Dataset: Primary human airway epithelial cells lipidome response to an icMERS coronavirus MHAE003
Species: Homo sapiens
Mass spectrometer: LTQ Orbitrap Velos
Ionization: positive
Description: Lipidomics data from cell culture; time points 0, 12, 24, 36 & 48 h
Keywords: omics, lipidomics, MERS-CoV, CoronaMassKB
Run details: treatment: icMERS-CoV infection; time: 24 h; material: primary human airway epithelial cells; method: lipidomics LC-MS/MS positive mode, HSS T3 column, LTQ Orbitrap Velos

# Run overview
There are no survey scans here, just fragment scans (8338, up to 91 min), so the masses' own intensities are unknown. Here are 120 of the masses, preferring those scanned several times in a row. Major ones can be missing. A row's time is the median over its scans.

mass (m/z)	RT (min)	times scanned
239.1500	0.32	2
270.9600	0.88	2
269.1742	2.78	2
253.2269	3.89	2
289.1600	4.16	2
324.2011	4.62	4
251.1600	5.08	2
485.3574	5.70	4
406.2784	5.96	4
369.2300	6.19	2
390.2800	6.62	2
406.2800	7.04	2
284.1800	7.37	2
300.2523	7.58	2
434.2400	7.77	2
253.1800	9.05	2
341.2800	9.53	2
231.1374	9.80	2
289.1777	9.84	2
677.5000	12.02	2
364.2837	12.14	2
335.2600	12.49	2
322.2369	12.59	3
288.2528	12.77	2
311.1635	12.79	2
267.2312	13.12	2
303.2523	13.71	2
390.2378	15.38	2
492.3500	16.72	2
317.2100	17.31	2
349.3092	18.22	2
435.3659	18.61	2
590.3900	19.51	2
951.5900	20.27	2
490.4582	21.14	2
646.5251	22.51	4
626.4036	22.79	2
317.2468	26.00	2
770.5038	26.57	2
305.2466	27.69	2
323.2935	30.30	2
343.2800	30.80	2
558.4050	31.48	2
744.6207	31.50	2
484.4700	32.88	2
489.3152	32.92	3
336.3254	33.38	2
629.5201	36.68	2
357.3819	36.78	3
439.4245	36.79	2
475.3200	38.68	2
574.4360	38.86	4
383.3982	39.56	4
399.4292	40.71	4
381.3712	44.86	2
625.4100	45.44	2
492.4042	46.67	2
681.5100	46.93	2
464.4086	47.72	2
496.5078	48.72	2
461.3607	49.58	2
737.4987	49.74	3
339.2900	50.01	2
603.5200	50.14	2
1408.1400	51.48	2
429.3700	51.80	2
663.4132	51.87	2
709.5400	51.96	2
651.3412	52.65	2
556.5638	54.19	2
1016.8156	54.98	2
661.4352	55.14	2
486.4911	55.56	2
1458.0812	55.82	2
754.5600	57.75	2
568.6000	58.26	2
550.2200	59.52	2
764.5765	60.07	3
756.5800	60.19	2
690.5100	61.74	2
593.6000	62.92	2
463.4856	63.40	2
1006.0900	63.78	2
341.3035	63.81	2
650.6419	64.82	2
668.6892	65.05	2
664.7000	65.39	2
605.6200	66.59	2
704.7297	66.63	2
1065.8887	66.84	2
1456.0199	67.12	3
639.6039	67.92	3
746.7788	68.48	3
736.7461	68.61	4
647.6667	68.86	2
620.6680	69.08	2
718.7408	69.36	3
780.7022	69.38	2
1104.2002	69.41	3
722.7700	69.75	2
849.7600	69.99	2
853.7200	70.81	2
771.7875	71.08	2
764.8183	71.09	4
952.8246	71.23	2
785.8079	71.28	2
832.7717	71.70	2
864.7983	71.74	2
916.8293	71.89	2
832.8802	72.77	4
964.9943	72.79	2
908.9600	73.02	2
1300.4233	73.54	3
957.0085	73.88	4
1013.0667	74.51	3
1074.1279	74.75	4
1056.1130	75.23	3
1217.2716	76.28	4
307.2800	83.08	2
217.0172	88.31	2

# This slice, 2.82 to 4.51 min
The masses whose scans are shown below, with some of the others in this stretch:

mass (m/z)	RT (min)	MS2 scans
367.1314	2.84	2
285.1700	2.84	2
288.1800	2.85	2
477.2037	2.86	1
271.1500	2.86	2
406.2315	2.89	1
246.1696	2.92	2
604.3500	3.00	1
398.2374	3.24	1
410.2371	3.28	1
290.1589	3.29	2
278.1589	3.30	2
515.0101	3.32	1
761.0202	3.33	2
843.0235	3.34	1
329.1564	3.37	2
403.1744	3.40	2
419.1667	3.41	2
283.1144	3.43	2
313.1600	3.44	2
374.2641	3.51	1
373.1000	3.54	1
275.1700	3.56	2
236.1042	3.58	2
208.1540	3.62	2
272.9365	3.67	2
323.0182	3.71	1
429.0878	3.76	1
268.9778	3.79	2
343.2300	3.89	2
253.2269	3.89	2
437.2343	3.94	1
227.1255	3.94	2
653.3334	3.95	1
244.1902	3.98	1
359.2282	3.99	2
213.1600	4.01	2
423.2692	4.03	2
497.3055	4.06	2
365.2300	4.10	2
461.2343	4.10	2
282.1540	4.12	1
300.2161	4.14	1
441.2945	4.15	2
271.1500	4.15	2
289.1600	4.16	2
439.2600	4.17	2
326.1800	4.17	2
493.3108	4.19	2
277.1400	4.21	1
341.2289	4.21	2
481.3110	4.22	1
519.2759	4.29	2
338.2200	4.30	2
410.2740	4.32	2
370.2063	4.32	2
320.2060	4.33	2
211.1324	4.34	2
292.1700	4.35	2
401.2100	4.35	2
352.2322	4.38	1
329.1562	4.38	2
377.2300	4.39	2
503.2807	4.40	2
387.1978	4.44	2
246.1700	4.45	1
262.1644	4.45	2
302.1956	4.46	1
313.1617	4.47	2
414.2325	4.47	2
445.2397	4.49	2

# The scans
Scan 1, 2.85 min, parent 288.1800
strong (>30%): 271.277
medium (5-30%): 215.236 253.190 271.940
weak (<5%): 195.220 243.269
The ion is C14H26NO5+. A better scan would help confirm this. Much of the strong signal is not assigned to this ion.

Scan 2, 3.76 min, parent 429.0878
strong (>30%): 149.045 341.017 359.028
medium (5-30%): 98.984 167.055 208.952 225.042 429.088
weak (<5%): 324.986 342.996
Reads as siloxane background ion.

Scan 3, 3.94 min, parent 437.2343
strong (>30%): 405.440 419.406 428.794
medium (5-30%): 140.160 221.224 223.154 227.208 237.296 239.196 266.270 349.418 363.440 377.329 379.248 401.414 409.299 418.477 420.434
The ion is C18H38NaO10+. Another ion of the same compound would help confirm this.

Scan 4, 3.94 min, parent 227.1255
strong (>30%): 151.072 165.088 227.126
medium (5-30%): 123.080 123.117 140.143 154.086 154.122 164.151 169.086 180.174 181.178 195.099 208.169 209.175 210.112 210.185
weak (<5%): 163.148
Best ion formula, uncertain: C12H19O4+. The call may need more than this one scan.

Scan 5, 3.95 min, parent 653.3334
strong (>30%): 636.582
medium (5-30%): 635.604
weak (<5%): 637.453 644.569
Best ion formula, uncertain: C28H54NaO15+. Another ion of the same compound would help confirm this.

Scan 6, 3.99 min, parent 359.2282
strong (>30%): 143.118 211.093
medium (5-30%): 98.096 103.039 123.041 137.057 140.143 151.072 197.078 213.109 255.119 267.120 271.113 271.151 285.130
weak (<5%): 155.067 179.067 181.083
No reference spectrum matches. Candidate ion formulas, none certain: C16H31N4O5+, score 0.08. Fragments with one fitting formula: 140.143 C9H18N+, 103.039 C4H7O3+, 98.096 C6H12N+.

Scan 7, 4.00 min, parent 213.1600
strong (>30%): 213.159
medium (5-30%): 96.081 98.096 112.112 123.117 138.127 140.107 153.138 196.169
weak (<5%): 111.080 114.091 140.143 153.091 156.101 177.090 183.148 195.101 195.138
Best ion formula, uncertain: C11H21N2O2+.
Assigned peaks: 213.159 = C11H21N2O2+ (precursor); 183.148 = C10H19N2O+ (CH2O lost); 156.101 = C8H14NO2+ (C3H7N lost); 153.138 = C9H17N2+ (C2H4O2 lost); 153.091 = C9H13O2+ (C2H8N2 lost); 140.143 = C9H18N+ (C2H3NO2 lost); 140.107 = C8H14NO+ (C3H7NO lost); 138.127 = C9H16N+ (C2H5NO2 lost); 123.117 = C9H15+ (C2H6N2O2 lost); 114.091 = C6H12NO+ (C5H9NO lost); 112.112 = C7H14N+; 111.080 = C7H11O+; 98.096 = C6H12N+; 96.081 = C6H10N+

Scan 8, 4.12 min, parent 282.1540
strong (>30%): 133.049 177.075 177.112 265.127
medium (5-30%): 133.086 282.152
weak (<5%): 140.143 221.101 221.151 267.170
Tentatively 1,3,6,9,12,15-hexaoxacycloheptadecan-2-one, O=C1OCCOCCOCCOCCOCCO1 (C11H20O7, [M+NH4]+). Class: Organic carbonic acids and derivatives.
Assigned peaks: 282.152 = C11H24NO7+ (precursor); 265.127 = C11H21O7+ (NH3 lost); 177.112 = C8H17O4+; 177.075 = C7H13O5+; 133.086 = C6H13O3+; 133.049 = C5H9O4+
Ranked candidates for C11H20O7 [M+NH4]+: 1,3,6,9,12,15-hexaoxacycloheptadecan-2-one, O=C1OCCOCCOCCOCCOCCO1 (0.69); 1,3,6,9,12,15-hexaoxacycloheptadecan-4-one, O=C1COCCOCCOCCOCCOCO1 (0.03); not listed (0.28)

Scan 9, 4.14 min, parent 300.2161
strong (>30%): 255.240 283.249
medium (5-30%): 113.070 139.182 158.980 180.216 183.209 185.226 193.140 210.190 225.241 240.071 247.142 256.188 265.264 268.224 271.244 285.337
Best ion formula, uncertain: C16H30NO4+. A better scan would help confirm this. Much of the strong signal is not assigned to this ion.

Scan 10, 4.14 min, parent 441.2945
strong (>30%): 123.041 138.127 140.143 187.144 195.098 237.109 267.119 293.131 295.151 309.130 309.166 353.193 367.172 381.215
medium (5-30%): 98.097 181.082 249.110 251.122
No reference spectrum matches. Formula: undetermined. Fragments with one fitting formula: 140.143 C9H18N+, 138.127 C9H16N+, 98.097 C6H12N+.

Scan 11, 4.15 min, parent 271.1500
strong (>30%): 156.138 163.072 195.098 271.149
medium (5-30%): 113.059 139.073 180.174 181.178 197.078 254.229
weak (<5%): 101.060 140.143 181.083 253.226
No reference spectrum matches. Formula: undetermined.

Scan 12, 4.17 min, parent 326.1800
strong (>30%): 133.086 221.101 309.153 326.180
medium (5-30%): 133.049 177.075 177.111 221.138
Tentatively 1,3,6,9,12,15,18-heptaoxacycloicosan-2-one, O=C1OCCOCCOCCOCCOCCOCCO1 (C13H24O8, [M+NH4]+).
Assigned peaks: 326.180 = C13H28NO8+ (precursor); 309.153 = C13H25O8+ (NH3 lost); 221.138 = C10H21O5+; 221.101 = C9H17O6+; 177.111 = C8H17O4+; 177.075 = C7H13O5+; 133.086 = C6H13O3+; 133.049 = C5H9O4+
Ranked candidates for C13H24O8 [M+NH4]+: 1,3,6,9,12,15,18-heptaoxacycloicosan-2-one, O=C1OCCOCCOCCOCCOCCOCCO1 (0.70); 1,4,7,10,13,16-hexaoxacyclooctadecane-2-carboxylic acid, O=C(O)C1COCCOCCOCCOCCOCCO1 (0.05); not listed (0.25)

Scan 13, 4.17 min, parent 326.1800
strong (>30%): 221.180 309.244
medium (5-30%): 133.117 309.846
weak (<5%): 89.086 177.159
The ion is C13H28NO8+. A better scan would help confirm this. Much of the strong signal is not assigned to this ion.

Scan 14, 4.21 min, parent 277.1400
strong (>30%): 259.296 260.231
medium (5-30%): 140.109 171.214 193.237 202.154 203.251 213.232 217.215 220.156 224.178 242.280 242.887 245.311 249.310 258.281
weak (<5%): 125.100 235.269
Best ion formula, uncertain: C14H22NaO4+. Another ion of the same compound would help confirm this. Much of the strong signal is not assigned to this ion.

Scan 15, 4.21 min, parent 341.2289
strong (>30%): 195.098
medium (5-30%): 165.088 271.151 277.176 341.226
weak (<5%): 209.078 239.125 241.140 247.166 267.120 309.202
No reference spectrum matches. Formula: undetermined.

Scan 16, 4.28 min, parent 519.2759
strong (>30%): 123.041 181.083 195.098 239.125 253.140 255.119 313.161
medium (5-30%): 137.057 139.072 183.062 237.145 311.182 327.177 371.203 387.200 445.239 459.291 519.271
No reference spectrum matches. Candidate ion formulas, none certain: C23H44NaO11+, score 0.14.

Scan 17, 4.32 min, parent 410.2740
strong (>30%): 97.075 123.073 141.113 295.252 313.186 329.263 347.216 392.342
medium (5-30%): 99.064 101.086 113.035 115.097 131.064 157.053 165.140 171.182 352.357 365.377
Best ion formula, uncertain: C19H40NO8+. A better scan would help confirm this. Much of the strong signal is not assigned to this ion.

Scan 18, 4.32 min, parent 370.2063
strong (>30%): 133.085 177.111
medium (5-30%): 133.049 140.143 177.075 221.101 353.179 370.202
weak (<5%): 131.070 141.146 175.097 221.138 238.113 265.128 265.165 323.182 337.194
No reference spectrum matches. Candidate ion formulas, none certain: C15H32NO9+, score 0.75. If C15H32NO9+: peaks explained: 353.179 C15H29O9+, 265.128 C11H21O7+, 221.101 C9H17O6+, 177.111 C8H17O4+, 177.075 C7H13O5+, 133.085 C6H13O3+, 133.049 C5H9O4+. Neutral losses: NH3 to 353.179.

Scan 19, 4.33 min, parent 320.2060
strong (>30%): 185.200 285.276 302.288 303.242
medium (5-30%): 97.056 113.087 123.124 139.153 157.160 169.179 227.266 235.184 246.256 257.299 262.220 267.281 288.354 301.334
The ion is C15H30NO6+. A better scan would help confirm this. Much of the strong signal is not assigned to this ion.

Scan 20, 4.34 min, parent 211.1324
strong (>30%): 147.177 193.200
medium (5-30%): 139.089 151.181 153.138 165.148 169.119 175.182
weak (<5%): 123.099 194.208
The ion is C12H19O3+. A better scan would help confirm this. Much of the strong signal is not assigned to this ion.

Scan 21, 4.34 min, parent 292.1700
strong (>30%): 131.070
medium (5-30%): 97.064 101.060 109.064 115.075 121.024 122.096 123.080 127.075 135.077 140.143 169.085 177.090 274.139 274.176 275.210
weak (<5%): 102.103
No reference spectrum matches. Formula: undetermined. Fragments with one fitting formula: 140.143 C9H18N+, 122.096 C8H12N+.

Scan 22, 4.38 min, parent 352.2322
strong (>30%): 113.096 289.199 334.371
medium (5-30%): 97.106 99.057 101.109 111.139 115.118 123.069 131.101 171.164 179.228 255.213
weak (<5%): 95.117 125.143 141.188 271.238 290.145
The ion is C16H34NO7+. A better scan would help confirm this. Much of the strong signal is not assigned to this ion.

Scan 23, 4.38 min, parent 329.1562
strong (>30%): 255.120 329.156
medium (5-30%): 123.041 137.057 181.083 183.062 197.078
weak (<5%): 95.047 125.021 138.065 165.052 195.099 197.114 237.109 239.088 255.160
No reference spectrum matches. Candidate ion formulas, none certain: C14H26NaO7+, score 0.15.

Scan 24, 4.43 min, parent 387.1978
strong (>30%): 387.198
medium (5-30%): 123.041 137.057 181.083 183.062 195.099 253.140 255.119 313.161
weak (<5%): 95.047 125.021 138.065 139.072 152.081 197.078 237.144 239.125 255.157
Ion C17H32NaO8+, likely [M+Na]+ of C17H32O8; structure open.
Assigned peaks: 387.198 = C17H32NaO8+ (precursor); 313.161 = C14H26NaO6+ (C3H6O2 lost); 255.119 = C11H20NaO5+; 253.140 = C12H22NaO4+; 239.125 = C11H20NaO4+; 197.078 = C8H14NaO4+; 195.099 = C9H16NaO3+; 183.062 = C7H12NaO4+; 181.083 = C8H14NaO3+; 139.072 = C6H12NaO2+; 137.057 = C6H10NaO2+; 123.041 = C5H8NaO2+

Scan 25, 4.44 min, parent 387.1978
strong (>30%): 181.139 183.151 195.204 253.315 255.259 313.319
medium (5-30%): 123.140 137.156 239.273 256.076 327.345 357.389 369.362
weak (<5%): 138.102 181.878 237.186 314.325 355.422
Best ion formula, uncertain: C17H32NaO8+. A better scan would help confirm this. Much of the strong signal is not assigned to this ion.

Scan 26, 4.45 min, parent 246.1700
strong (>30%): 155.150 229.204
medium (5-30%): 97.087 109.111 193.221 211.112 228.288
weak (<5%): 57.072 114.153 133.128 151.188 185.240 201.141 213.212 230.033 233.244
Best ion formula, uncertain: C12H24NO4+. A better scan would help confirm this. Much of the strong signal is not assigned to this ion.

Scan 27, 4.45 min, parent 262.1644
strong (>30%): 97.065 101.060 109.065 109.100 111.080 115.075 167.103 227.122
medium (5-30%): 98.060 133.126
Best ion formula, uncertain: C12H24NO5+. The call may need more than this one scan.
Assigned peaks: 115.075 = C6H11O2+; 111.080 = C7H11O+; 109.100 = C8H13+; 109.065 = C7H9O+; 101.060 = C5H9O2+; 98.060 = C5H8NO+; 97.065 = C6H9O+

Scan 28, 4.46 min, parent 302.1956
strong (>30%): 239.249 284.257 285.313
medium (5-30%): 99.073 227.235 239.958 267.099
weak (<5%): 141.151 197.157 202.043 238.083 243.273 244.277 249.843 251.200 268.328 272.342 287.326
Best ion formula, uncertain: C15H28NO5+. A better scan would help confirm this. Much of the strong signal is not assigned to this ion.

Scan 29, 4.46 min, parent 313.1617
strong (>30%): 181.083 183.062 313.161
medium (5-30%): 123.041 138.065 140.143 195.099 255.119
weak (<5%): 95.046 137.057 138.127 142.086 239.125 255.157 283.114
Ion C14H26NaO6+, likely [M+Na]+ of C14H26O6; structure open.
Assigned peaks: 313.161 = C14H26NaO6+ (precursor); 283.114 = C12H20NaO6+ (C2H6 lost); 255.119 = C11H20NaO5+ (C3H6O lost); 239.125 = C11H20NaO4+ (C3H6O2 lost); 195.099 = C9H16NaO3+; 183.062 = C7H12NaO4+; 181.083 = C8H14NaO3+; 137.057 = C6H10NaO2+; 123.041 = C5H8NaO2+; 95.046 = C4H8NaO+

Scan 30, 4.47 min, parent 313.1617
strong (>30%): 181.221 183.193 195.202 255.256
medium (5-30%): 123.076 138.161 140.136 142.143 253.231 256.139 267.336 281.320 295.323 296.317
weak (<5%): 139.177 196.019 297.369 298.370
Best ion formula, uncertain: C14H26NaO6+. A better scan would help confirm this. Much of the strong signal is not assigned to this ion.

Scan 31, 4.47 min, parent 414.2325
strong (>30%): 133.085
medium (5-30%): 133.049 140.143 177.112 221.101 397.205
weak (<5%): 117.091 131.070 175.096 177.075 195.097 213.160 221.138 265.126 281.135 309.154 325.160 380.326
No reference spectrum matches. Formula: undetermined. Fragments with one fitting formula: 140.143 C9H18N+.

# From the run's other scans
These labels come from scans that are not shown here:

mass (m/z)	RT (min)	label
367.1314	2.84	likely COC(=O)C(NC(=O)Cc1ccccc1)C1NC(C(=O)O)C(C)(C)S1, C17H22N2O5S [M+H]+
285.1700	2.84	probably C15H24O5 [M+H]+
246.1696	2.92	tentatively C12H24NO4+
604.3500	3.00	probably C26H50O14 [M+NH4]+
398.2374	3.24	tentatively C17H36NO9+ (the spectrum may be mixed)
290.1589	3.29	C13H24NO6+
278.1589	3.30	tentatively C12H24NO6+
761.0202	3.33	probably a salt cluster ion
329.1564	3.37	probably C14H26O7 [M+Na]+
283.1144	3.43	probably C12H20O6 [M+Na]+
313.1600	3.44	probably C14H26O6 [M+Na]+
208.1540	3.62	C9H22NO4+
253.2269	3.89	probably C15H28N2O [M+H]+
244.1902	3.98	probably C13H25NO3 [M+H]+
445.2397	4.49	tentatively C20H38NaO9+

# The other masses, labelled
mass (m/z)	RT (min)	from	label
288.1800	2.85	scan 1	probably C14H26NO5+ (the spectrum may be mixed)
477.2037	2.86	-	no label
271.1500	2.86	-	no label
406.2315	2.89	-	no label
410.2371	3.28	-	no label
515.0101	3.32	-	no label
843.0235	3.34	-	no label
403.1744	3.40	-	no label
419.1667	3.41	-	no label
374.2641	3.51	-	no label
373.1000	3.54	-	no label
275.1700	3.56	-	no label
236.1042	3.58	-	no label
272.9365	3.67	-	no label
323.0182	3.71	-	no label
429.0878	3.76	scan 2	probably a siloxane background ion
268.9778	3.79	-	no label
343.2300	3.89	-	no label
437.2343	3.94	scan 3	probably C18H38NaO10+
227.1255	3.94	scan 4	tentatively C12H19O4+
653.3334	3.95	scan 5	tentatively C28H54NaO15+
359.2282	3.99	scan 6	no label
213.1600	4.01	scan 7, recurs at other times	tentatively C11H21N2O2+ (perhaps background, or a peak's tail)
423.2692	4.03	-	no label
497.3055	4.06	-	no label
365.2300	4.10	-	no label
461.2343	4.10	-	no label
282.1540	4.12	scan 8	tentatively 1,3,6,9,12,15-hexaoxacycloheptadecan-2-one, C11H20O7 [M+NH4]+, usually a lab contaminant
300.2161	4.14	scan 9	tentatively C16H30NO4+ (the spectrum may be mixed)
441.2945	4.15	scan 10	no label
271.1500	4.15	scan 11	no label
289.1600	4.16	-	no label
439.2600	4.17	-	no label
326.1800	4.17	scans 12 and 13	tentatively 1,3,6,9,12,15,18-heptaoxacycloicosan-2-one, C13H24O8 [M+NH4]+, usually a lab contaminant
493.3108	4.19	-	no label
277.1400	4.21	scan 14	tentatively C14H22NaO4+ (the spectrum may be mixed)
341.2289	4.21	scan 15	no label
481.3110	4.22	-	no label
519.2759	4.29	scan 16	no label
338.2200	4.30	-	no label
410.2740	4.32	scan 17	tentatively C19H40NO8+ (the spectrum may be mixed)
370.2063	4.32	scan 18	no label
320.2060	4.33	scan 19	probably C15H30NO6+ (the spectrum may be mixed)
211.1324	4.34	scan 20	probably C12H19O3+ (the spectrum may be mixed)
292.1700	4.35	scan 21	no label
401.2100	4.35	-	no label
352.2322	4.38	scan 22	probably C16H34NO7+ (the spectrum may be mixed)
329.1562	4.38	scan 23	no label
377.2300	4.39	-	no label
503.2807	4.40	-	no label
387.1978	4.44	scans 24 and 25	probably C17H32O8 [M+Na]+
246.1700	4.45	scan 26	tentatively C12H24NO4+ (the spectrum may be mixed)
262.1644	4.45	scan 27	tentatively C12H24NO5+
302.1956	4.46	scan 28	tentatively C15H28NO5+ (the spectrum may be mixed)
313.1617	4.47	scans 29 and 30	probably C14H26O6 [M+Na]+
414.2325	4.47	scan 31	no label